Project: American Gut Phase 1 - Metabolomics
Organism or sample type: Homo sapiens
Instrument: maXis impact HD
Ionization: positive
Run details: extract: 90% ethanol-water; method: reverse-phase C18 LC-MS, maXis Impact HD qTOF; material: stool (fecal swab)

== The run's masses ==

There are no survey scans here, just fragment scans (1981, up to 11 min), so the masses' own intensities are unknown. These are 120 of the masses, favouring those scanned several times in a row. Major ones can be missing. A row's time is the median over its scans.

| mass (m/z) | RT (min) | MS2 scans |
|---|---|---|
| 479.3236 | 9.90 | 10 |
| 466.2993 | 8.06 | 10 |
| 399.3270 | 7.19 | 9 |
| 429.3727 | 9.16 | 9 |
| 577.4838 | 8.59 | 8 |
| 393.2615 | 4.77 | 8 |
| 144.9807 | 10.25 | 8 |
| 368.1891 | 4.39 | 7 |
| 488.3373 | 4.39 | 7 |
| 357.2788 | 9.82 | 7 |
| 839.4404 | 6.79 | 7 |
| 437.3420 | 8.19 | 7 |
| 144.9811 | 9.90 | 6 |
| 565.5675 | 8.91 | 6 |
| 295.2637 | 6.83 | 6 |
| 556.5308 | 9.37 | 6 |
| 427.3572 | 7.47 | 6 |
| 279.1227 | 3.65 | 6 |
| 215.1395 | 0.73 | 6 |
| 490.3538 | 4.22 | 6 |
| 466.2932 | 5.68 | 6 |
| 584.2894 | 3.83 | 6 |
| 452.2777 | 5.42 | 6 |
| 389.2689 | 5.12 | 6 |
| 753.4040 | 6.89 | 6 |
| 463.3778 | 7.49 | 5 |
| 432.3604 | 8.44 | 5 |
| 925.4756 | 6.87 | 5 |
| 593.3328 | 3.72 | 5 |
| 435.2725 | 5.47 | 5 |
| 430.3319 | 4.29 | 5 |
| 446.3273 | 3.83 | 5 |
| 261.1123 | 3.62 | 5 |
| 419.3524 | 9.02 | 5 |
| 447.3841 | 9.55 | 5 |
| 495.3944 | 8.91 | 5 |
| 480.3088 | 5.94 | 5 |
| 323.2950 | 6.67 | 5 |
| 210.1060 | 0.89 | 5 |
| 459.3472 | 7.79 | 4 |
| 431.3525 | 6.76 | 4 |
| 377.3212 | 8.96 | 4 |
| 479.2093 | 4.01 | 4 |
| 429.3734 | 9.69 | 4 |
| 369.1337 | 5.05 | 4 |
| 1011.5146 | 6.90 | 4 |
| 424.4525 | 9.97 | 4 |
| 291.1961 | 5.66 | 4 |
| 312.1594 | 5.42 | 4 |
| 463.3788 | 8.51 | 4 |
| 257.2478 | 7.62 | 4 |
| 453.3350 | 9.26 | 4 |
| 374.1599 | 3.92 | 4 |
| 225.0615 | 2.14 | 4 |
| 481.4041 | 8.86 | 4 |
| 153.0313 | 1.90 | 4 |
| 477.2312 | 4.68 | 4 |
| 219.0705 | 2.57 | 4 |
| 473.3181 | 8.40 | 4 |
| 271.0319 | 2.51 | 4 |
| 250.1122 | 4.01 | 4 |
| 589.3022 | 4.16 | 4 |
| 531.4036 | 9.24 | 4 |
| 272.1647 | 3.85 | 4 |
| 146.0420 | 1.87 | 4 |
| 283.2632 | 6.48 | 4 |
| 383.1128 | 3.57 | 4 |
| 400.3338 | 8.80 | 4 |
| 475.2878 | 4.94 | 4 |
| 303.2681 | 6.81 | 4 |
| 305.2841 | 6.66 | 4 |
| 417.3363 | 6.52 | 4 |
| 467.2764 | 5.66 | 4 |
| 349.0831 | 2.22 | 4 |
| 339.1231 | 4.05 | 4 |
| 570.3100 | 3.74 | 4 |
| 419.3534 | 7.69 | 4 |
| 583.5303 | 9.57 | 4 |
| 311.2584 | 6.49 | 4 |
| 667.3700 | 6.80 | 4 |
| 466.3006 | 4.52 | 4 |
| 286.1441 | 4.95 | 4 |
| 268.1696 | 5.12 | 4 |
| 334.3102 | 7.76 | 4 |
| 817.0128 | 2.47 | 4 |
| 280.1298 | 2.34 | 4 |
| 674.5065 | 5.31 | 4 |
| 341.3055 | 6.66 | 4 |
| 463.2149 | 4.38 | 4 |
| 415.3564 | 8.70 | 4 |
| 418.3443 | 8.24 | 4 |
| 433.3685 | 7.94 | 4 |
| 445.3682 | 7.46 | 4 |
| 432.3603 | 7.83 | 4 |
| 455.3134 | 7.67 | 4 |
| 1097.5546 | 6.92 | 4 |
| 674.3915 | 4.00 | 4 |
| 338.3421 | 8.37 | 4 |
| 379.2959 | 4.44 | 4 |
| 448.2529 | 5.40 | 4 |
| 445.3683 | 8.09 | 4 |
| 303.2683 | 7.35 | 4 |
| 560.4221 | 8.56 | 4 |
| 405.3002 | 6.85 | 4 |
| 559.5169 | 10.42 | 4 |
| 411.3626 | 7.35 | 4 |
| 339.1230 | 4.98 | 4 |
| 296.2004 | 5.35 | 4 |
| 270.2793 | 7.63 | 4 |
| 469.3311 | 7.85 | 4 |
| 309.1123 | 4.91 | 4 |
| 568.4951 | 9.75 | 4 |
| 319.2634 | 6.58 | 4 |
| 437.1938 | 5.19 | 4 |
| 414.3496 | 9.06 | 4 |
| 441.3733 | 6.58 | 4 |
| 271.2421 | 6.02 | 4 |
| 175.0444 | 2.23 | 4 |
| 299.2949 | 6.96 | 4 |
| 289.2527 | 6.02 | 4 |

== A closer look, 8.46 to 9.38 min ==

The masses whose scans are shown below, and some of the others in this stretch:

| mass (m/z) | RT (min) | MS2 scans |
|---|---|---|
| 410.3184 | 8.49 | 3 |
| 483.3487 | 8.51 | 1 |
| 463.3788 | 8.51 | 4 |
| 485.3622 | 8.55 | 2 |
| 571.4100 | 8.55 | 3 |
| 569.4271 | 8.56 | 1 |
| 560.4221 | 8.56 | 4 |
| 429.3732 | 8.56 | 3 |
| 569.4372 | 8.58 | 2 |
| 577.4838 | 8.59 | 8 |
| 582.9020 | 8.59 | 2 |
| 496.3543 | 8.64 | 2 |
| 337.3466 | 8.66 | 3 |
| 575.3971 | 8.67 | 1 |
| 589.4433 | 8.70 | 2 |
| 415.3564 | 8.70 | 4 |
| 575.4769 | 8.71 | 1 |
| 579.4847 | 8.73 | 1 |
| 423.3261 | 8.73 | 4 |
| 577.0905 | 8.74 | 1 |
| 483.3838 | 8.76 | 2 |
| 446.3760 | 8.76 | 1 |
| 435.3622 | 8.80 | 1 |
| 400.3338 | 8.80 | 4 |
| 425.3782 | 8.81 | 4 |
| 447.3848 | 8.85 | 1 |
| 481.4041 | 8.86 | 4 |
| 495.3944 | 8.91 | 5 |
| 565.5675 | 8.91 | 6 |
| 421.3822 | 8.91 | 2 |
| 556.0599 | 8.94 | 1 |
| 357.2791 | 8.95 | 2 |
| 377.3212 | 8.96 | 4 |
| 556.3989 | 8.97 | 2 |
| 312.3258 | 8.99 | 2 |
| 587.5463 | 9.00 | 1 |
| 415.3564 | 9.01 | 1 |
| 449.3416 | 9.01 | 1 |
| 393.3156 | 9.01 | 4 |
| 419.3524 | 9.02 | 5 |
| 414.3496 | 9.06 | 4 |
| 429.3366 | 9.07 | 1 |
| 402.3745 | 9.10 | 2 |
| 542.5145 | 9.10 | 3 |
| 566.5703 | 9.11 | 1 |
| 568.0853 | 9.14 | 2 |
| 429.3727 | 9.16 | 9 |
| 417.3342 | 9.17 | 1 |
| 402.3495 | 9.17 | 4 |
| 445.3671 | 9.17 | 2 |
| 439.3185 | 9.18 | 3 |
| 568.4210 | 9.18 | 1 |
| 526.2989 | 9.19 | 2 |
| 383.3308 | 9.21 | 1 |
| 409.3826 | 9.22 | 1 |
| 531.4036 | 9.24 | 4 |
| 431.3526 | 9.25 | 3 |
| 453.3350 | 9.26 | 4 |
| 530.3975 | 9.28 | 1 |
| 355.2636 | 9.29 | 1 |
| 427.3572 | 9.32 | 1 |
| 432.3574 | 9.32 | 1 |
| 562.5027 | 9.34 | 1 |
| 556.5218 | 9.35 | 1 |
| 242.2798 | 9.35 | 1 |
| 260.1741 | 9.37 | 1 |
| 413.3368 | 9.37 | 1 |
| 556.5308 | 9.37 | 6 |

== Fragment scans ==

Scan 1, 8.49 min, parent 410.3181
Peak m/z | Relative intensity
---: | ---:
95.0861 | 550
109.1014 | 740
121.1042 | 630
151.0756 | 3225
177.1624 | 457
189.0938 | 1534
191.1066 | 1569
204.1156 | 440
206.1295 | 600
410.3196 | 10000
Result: Fragments with one fitting formula: 109.1014 C8H13+, 95.0861 C7H11+.

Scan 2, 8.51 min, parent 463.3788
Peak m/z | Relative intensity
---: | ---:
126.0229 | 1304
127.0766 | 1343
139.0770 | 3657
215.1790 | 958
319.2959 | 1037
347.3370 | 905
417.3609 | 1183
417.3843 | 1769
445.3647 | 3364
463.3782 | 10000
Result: Ion formula probably C29H51O4+.

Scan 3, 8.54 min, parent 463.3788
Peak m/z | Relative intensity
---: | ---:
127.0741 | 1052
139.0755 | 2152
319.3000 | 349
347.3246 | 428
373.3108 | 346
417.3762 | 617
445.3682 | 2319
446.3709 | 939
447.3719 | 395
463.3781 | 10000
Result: The ion is C29H51O4+. (p = 0.94).
Peaks: 139.0755: C8H11O2+; 319.3000: C22H39O+ loss of C7H12O3; 373.3108: C25H41O2+ loss of C4H10O2; 445.3682: C29H49O3+ loss of H2O; 463.3781: C29H51O4+ precursor

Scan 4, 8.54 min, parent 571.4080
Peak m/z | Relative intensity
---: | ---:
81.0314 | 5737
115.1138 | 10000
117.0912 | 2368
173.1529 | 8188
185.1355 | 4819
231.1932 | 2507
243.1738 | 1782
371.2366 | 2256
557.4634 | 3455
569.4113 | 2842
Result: Unassigned.

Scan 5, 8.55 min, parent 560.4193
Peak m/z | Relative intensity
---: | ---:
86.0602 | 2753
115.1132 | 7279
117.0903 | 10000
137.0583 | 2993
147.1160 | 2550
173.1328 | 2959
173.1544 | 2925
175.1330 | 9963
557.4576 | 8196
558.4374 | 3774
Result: Fragments with one fitting formula: 173.1544 C10H21O2+, 173.1328 C13H17+, 86.0602 C4H8NO+.

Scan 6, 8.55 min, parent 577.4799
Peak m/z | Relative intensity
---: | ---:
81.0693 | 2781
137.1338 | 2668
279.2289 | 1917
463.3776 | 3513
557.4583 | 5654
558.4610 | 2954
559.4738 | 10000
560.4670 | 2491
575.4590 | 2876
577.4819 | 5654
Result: Ion formula probably C36H65O5+. A better scan would help confirm this.

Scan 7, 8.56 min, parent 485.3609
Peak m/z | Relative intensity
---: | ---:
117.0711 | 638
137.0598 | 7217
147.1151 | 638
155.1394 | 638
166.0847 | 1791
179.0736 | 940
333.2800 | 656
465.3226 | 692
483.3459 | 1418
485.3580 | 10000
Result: Ion formula probably C29H50NaO4+. Another ion of the same compound would help confirm this. (p = 0.89).
Peaks: 137.0598: C8H9O2+; 333.2800: C22H37O2+ loss of C7H13NaO2; 485.3580: C29H50NaO4+ precursor

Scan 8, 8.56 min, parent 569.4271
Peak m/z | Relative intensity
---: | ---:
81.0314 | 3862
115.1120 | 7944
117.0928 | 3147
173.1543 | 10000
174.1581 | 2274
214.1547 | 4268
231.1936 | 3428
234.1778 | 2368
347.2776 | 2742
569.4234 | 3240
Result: Fragments with one fitting formula: 173.1543 C10H21O2+.

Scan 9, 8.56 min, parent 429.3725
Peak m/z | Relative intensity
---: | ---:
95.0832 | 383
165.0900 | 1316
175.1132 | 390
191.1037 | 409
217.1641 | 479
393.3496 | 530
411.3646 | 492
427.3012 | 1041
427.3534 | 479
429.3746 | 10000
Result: Ion formula probably C29H49O2+.

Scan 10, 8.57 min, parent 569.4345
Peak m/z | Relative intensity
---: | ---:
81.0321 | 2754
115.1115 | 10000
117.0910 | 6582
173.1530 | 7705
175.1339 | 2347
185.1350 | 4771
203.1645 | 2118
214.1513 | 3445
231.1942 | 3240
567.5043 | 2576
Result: Tentatively Lutein, CC(C=CC=C(C)C=CC1=C(C)CC(O)CC1(C)C)=CC=CC=C(C)C=CC=C(C)C=CC1C(C)=CC(O)CC1(C)C or a related isomer (C40H56O2, [M+H]+).

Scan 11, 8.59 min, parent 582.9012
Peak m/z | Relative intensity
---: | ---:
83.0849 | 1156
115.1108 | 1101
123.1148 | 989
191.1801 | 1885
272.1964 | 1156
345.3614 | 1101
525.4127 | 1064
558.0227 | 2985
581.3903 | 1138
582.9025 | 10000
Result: Fragments with one fitting formula: 83.0849 C6H11+.

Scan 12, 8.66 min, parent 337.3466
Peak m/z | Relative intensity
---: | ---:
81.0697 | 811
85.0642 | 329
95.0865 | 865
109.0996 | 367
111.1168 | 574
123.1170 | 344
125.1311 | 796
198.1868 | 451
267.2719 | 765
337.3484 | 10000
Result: Ion formula probably C23H45O+. A better scan would help confirm this.

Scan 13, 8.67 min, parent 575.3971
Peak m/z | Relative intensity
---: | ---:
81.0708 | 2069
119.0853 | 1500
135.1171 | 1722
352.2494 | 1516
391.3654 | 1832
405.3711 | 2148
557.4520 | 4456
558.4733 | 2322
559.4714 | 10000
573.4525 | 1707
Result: Fragments with one fitting formula: 135.1171 C10H15+, 119.0853 C9H11+, 81.0708 C6H9+.

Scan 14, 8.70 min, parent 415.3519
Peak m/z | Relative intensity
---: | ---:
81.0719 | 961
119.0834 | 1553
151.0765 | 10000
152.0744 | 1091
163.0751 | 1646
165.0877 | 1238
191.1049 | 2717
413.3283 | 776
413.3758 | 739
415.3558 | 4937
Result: Candidate ion formulas, none certain: C23H47N2O4+ 0.14. Fragments with one fitting formula: 151.0765 C9H11O2+.

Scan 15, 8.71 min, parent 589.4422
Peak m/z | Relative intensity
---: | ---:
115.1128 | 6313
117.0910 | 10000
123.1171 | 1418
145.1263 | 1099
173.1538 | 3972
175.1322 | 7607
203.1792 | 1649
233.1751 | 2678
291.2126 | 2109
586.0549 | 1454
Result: Ion formula probably C36H61O6+. A better scan would help confirm this. (p = 0.51).
Peaks: 115.1128: C7H15O+; 117.0910: C6H13O2+; 123.1171: C9H15+; 173.1538: C10H21O2+; 175.1322: C9H19O3+; 203.1792: C15H23+; 233.1751: C12H25O4+; 291.2126: C22H27+

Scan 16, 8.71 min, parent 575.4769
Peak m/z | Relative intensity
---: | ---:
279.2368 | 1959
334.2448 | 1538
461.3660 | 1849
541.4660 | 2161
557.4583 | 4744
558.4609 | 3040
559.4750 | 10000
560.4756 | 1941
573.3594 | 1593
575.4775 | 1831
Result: Not annotated.

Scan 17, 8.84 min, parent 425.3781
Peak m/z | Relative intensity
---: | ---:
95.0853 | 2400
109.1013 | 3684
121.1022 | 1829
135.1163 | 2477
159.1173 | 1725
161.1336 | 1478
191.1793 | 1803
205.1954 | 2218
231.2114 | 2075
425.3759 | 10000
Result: The ion is C30H49O+. (p = 1.00). Likely class: Prenol lipids.
Peaks: 95.0853: C7H11+; 109.1013: C8H13+; 121.1022: C9H13+; 135.1163: C10H15+; 159.1173: C12H15+; 161.1336: C12H17+; 191.1793: C14H23+; 205.1954: C15H25+; 231.2114: C17H27+ loss of C13H22O

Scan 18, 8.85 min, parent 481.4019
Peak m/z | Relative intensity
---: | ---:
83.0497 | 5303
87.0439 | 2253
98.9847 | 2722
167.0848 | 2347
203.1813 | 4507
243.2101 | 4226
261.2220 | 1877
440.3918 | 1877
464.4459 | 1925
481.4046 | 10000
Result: Fragments with one fitting formula: 87.0439 C4H7O2+, 83.0497 C5H7O+.

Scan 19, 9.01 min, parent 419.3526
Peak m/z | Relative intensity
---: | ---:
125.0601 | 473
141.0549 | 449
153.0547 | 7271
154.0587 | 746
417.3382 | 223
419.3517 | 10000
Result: C27H47O3+; most likely C27H46O3 as [M+H]+. No structure assigned. (p = 0.91).
Peaks: 125.0601: C7H9O2+; 141.0549: C7H9O3+; 153.0547: C8H9O3+; 419.3517: C27H47O3+ precursor
Chance of each structure for C27H46O3 [M+H]+: CCCCCCCCCCCCCCCCCCCCC1=CC(=O)C=C(OC)C1=O (in silico), p=0.08; COc1c(O)cc(O)cc1CCC(C)CCCC(C)CCCC(C)CCC=C(C)C, p=0.04; something else, p=0.88

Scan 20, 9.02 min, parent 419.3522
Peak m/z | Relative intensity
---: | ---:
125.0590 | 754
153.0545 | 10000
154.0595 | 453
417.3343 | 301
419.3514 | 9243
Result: C27H47O3+; most likely C27H46O3 as [M+H]+. No structure assigned. (p = 0.91).
Peaks: 125.0590: C7H9O2+; 153.0545: C8H9O3+; 419.3514: C27H47O3+ precursor
Chance of each structure for C27H46O3 [M+H]+: CCCCCCCCCCCCCCCCCCCCC1=CC(=O)C=C(OC)C1=O (in silico), p=0.08; COc1c(O)cc(O)cc1CCC(C)CCCC(C)CCCC(C)CCC=C(C)C, p=0.04; something else, p=0.88

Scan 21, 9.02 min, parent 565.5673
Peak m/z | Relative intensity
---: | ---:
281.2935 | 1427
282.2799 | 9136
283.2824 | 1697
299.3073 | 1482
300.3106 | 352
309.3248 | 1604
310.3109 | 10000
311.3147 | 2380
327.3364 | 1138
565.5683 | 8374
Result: [M+H]+ of C36H72N2O2; probably N-[2-(hexadecanoylamino)ethyl]octadecanamide, CCCCCCCCCCCCCCCCCC(=O)NCCNC(=O)CCCCCCCCCCCCCCC or a near isomer. (p = 0.73). Likely class: Fatty Acyls.
Peaks: 282.2799: C18H36NO+; 299.3073: C18H39N2O+; 309.3248: C20H41N2+; 310.3109: C20H40NO+; 327.3364: C20H43N2O+; 565.5683: C36H73N2O2+ precursor

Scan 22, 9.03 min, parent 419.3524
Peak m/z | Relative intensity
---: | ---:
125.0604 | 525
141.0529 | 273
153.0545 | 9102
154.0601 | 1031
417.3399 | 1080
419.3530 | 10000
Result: C27H47O3+; most likely C27H46O3 as [M+H]+. No structure assigned. A better scan would help confirm this. (p = 0.71).
Peaks: 125.0604: C7H9O2+; 153.0545: C8H9O3+; 419.3530: C27H47O3+ precursor

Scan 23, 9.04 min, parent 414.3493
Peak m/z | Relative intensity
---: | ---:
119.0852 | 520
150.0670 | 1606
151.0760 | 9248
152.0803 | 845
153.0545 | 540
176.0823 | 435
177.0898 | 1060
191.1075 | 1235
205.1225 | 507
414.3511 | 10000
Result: Candidate ion formulas, none certain: C24H49NO2P+ 0.09. Fragments with one fitting formula: 119.0852 C9H11+.

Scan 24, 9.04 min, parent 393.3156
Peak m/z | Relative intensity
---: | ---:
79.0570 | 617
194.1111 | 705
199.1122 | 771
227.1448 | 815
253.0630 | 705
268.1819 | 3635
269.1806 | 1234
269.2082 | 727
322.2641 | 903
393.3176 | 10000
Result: Ion formula probably C28H41O+. A better scan would help confirm this.

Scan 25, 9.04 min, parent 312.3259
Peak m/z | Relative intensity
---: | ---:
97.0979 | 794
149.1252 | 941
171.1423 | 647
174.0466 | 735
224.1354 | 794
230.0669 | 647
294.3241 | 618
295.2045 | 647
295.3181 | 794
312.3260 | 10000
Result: Ion formula probably C20H42NO+.

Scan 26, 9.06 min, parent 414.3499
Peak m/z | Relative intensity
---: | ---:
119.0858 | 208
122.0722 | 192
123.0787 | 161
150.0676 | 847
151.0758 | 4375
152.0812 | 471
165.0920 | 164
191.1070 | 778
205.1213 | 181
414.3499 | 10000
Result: Candidate ion formulas, none certain: C24H49NO2P+ 0.12.

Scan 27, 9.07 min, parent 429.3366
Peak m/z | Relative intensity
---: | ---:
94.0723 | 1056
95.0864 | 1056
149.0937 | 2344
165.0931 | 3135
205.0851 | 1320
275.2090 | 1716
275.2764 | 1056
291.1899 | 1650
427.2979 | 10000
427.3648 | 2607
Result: Ion formula probably C28H45O3+. Much of the strong signal is not assigned to this ion.

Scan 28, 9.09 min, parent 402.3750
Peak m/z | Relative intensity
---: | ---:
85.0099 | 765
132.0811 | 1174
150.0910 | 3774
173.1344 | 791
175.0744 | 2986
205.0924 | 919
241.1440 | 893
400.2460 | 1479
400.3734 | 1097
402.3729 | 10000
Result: Ion formula probably C27H48NO+. A better scan would help confirm this.

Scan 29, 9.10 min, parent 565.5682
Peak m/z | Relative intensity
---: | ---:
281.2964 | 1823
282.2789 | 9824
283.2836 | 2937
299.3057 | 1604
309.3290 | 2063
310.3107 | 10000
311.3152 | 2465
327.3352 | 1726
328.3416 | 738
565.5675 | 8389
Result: [M+H]+ of C36H72N2O2; probably N-[2-(hexadecanoylamino)ethyl]octadecanamide, CCCCCCCCCCCCCCCCCC(=O)NCCNC(=O)CCCCCCCCCCCCCCC or a near isomer. (p = 0.74). Likely class: Fatty Acyls. A better scan would help confirm this.
Peaks: 281.2964: C18H37N2+; 282.2789: C18H36NO+; 299.3057: C18H39N2O+; 310.3107: C20H40NO+; 565.5675: C36H73N2O2+ precursor

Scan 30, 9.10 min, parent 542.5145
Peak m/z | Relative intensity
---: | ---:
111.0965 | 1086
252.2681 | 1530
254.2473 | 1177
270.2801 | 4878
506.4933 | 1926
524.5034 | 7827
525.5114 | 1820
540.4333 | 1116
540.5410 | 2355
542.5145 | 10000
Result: C33H68NO4+; most likely C33H67NO4 as [M+H]+. No structure assigned. (p = 0.91). Likely class: Sphingolipids.
Peaks: 252.2681: C17H34N+; 254.2473: C16H32NO+; 270.2801: C17H36NO+; 506.4933: C33H64NO2+ loss of 2 H2O; 524.5034: C33H66NO3+ loss of H2O; 542.5145: C33H68NO4+ precursor

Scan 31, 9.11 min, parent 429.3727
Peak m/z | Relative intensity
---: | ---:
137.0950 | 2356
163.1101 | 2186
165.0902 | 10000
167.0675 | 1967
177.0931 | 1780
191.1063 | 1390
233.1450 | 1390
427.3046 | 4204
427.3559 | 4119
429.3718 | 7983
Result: The ion is C29H49O2+.

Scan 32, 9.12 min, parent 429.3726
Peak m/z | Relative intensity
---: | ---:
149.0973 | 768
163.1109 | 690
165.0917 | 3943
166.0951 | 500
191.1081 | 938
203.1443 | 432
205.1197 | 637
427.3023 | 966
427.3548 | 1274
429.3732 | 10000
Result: The ion is C29H49O2+.

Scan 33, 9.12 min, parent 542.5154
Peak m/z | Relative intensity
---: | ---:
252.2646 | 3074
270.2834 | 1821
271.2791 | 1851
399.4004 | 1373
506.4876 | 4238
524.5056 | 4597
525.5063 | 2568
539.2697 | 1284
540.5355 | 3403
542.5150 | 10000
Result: C33H68NO4+; most likely C33H67NO4 as [M+H]+. No structure assigned. Much of the strong signal is not assigned to this ion.

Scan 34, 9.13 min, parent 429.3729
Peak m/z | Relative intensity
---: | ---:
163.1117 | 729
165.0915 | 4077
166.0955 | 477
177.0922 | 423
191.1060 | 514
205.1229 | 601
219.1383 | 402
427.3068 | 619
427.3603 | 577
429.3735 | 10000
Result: C29H49O2+; most likely C29H48O2 as [M+H]+. No structure assigned. (p = 0.70). Likely class: Prenol lipids.
Peaks: 163.1117: C11H15O+; 165.0915: C10H13O2+; 177.0922: C11H13O2+; 191.1060: C12H15O2+; 205.1229: C13H17O2+; 219.1383: C14H19O2+; 429.3735: C29H49O2+ precursor

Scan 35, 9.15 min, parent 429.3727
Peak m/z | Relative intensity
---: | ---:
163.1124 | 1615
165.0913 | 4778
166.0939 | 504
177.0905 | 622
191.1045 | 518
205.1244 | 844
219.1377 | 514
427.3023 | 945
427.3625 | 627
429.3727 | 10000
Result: Ion formula probably C29H49O2+. (p = 0.58).
Peaks: 163.1124: C11H15O+; 165.0913: C10H13O2+; 177.0905: C11H13O2+; 219.1377: C14H19O2+; 429.3727: C29H49O2+ precursor

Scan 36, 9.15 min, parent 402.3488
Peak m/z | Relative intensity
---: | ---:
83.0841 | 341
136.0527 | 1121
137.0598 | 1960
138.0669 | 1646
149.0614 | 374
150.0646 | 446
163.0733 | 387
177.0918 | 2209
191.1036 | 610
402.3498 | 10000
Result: Candidate ion formulas, none certain: C23H49NO2P+ 0.08.

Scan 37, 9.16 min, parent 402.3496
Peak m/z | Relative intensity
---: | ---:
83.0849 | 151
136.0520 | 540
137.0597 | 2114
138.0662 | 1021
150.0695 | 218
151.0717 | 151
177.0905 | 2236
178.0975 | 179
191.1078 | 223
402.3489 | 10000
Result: Fragments with one fitting formula: 83.0849 C6H11+.

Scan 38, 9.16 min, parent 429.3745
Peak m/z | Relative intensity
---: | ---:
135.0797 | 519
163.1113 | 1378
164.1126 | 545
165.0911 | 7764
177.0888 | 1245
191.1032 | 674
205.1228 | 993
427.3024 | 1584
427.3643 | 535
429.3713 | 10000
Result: C29H49O2+; most likely C29H48O2 as [M+H]+. No structure assigned. (p = 0.86). Likely class: Prenol lipids.
Peaks: 135.0797: C9H11O+; 163.1113: C11H15O+; 165.0911: C10H13O2+; 205.1228: C13H17O2+; 429.3713: C29H49O2+ precursor
Chance of each structure for C29H48O2 [M+H]+: Cc1c(C)c2c(c(C)c1O)CCC(C)(C=CCC(C)CCCC(C)CCCC(C)C)O2, p=0.25; Cc1c(C)c2c(c(C)c1O)CCC(C)(CCCC(C)CCCC(C)CCC1CC1C)O2, p=0.04; C=C(C)C(CCC(C)CCCC(C)C)CCC1(C)CCc2c(C)c(O)c(C)c(C)c2O1, p=0.03; something else, p=0.68

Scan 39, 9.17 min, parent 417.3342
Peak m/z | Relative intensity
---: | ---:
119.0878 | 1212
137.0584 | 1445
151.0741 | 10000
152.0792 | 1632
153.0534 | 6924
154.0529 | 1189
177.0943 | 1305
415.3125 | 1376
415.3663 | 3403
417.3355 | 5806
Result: Unassigned.

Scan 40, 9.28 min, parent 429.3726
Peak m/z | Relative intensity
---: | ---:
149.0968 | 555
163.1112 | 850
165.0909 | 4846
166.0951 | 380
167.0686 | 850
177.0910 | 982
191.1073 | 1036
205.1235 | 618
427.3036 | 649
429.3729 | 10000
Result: The ion is C29H49O2+. (p = 0.99).
Peaks: 149.0968: C10H13O+; 163.1112: C11H15O+; 165.0909: C10H13O2+; 177.0910: C11H13O2+; 191.1073: C12H15O2+; 205.1235: C13H17O2+; 429.3729: C29H49O2+ precursor

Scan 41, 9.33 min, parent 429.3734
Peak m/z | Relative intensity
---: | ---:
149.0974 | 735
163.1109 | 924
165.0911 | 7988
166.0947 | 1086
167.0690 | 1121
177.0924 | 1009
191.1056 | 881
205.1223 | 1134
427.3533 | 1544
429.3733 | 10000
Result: The ion is C29H49O2+. A better scan would help confirm this. (p = 0.97).
Peaks: 163.1109: C11H15O+; 165.0911: C10H13O2+; 205.1223: C13H17O2+; 429.3733: C29H49O2+ precursor

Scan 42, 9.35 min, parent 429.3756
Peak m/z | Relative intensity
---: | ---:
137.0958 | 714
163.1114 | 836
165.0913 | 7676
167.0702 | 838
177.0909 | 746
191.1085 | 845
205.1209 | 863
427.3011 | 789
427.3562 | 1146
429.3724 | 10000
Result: The ion is C29H49O2+. (p = 0.98). Likely class: Prenol lipids.
Peaks: 137.0958: C9H13O+; 163.1114: C11H15O+; 165.0913: C10H13O2+; 177.0909: C11H13O2+; 429.3724: C29H49O2+ precursor
Chance of each structure for C29H48O2 [M+H]+: Cc1c(C)c2c(c(C)c1O)CCC(C)(C=CCC(C)CCCC(C)CCCC(C)C)O2, p=0.26; something else, p=0.74

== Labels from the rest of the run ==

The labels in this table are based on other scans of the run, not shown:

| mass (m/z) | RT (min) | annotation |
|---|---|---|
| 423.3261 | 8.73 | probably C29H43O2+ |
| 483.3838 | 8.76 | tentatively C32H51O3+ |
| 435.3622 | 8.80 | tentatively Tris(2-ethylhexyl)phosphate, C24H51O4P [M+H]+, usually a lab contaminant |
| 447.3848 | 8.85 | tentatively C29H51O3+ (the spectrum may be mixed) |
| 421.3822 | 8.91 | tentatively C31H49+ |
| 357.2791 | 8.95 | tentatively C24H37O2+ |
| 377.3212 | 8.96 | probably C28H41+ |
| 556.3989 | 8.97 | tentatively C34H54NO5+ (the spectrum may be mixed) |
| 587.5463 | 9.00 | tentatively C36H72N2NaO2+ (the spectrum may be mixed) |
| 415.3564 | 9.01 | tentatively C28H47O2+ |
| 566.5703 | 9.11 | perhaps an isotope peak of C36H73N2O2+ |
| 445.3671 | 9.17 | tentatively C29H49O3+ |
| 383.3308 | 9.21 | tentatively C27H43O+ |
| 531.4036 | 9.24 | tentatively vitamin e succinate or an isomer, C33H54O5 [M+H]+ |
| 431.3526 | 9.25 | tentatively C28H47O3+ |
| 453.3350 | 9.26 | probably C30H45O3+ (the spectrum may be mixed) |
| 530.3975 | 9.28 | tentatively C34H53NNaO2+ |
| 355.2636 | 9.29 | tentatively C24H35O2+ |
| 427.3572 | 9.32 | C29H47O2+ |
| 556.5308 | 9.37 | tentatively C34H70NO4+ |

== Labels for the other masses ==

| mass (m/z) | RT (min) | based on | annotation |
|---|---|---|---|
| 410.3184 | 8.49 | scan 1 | unknown |
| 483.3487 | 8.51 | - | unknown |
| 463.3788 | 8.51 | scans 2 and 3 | tentatively C29H51O4+ |
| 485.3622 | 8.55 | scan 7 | tentatively C29H50NaO4+ |
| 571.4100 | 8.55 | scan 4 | unknown |
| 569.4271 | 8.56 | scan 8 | unknown |
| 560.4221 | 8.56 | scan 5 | unknown |
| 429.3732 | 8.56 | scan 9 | tentatively C29H49O2+ |
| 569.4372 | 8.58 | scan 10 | tentatively Lutein or an isomer, C40H56O2 [M+H]+ |
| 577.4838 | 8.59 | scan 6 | tentatively C36H65O5+ |
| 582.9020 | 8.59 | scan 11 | unknown |
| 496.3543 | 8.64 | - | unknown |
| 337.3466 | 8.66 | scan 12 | tentatively C23H45O+ |
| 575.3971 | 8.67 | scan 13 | unknown |
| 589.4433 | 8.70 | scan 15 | tentatively C36H61O6+ |
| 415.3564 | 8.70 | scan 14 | unknown |
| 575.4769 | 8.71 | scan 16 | unknown |
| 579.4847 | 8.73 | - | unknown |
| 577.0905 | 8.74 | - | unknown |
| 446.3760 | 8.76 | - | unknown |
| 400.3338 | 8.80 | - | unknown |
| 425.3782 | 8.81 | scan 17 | C30H49O+ |
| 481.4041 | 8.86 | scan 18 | unknown |
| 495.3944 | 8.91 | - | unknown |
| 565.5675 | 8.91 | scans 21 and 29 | likely N-[2-(hexadecanoylamino)ethyl]octadecanamide or an isomer, C36H72N2O2 [M+H]+, usually a lab contaminant |
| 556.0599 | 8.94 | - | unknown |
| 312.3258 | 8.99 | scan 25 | tentatively C20H42NO+ |
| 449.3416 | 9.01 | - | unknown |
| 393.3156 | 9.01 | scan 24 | tentatively C28H41O+ |
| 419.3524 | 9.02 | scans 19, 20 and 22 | probably C27H46O3 [M+H]+ |
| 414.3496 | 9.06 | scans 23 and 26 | unknown |
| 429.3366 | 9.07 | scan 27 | tentatively C28H45O3+ (the spectrum may be mixed) |
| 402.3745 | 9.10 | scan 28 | tentatively C27H48NO+ |
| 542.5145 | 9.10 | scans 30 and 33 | probably C33H67NO4 [M+H]+ |
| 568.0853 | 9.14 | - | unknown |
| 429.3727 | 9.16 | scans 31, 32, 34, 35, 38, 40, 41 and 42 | probably C29H48O2 [M+H]+ |
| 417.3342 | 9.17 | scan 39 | unknown |
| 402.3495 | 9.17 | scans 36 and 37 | unknown |
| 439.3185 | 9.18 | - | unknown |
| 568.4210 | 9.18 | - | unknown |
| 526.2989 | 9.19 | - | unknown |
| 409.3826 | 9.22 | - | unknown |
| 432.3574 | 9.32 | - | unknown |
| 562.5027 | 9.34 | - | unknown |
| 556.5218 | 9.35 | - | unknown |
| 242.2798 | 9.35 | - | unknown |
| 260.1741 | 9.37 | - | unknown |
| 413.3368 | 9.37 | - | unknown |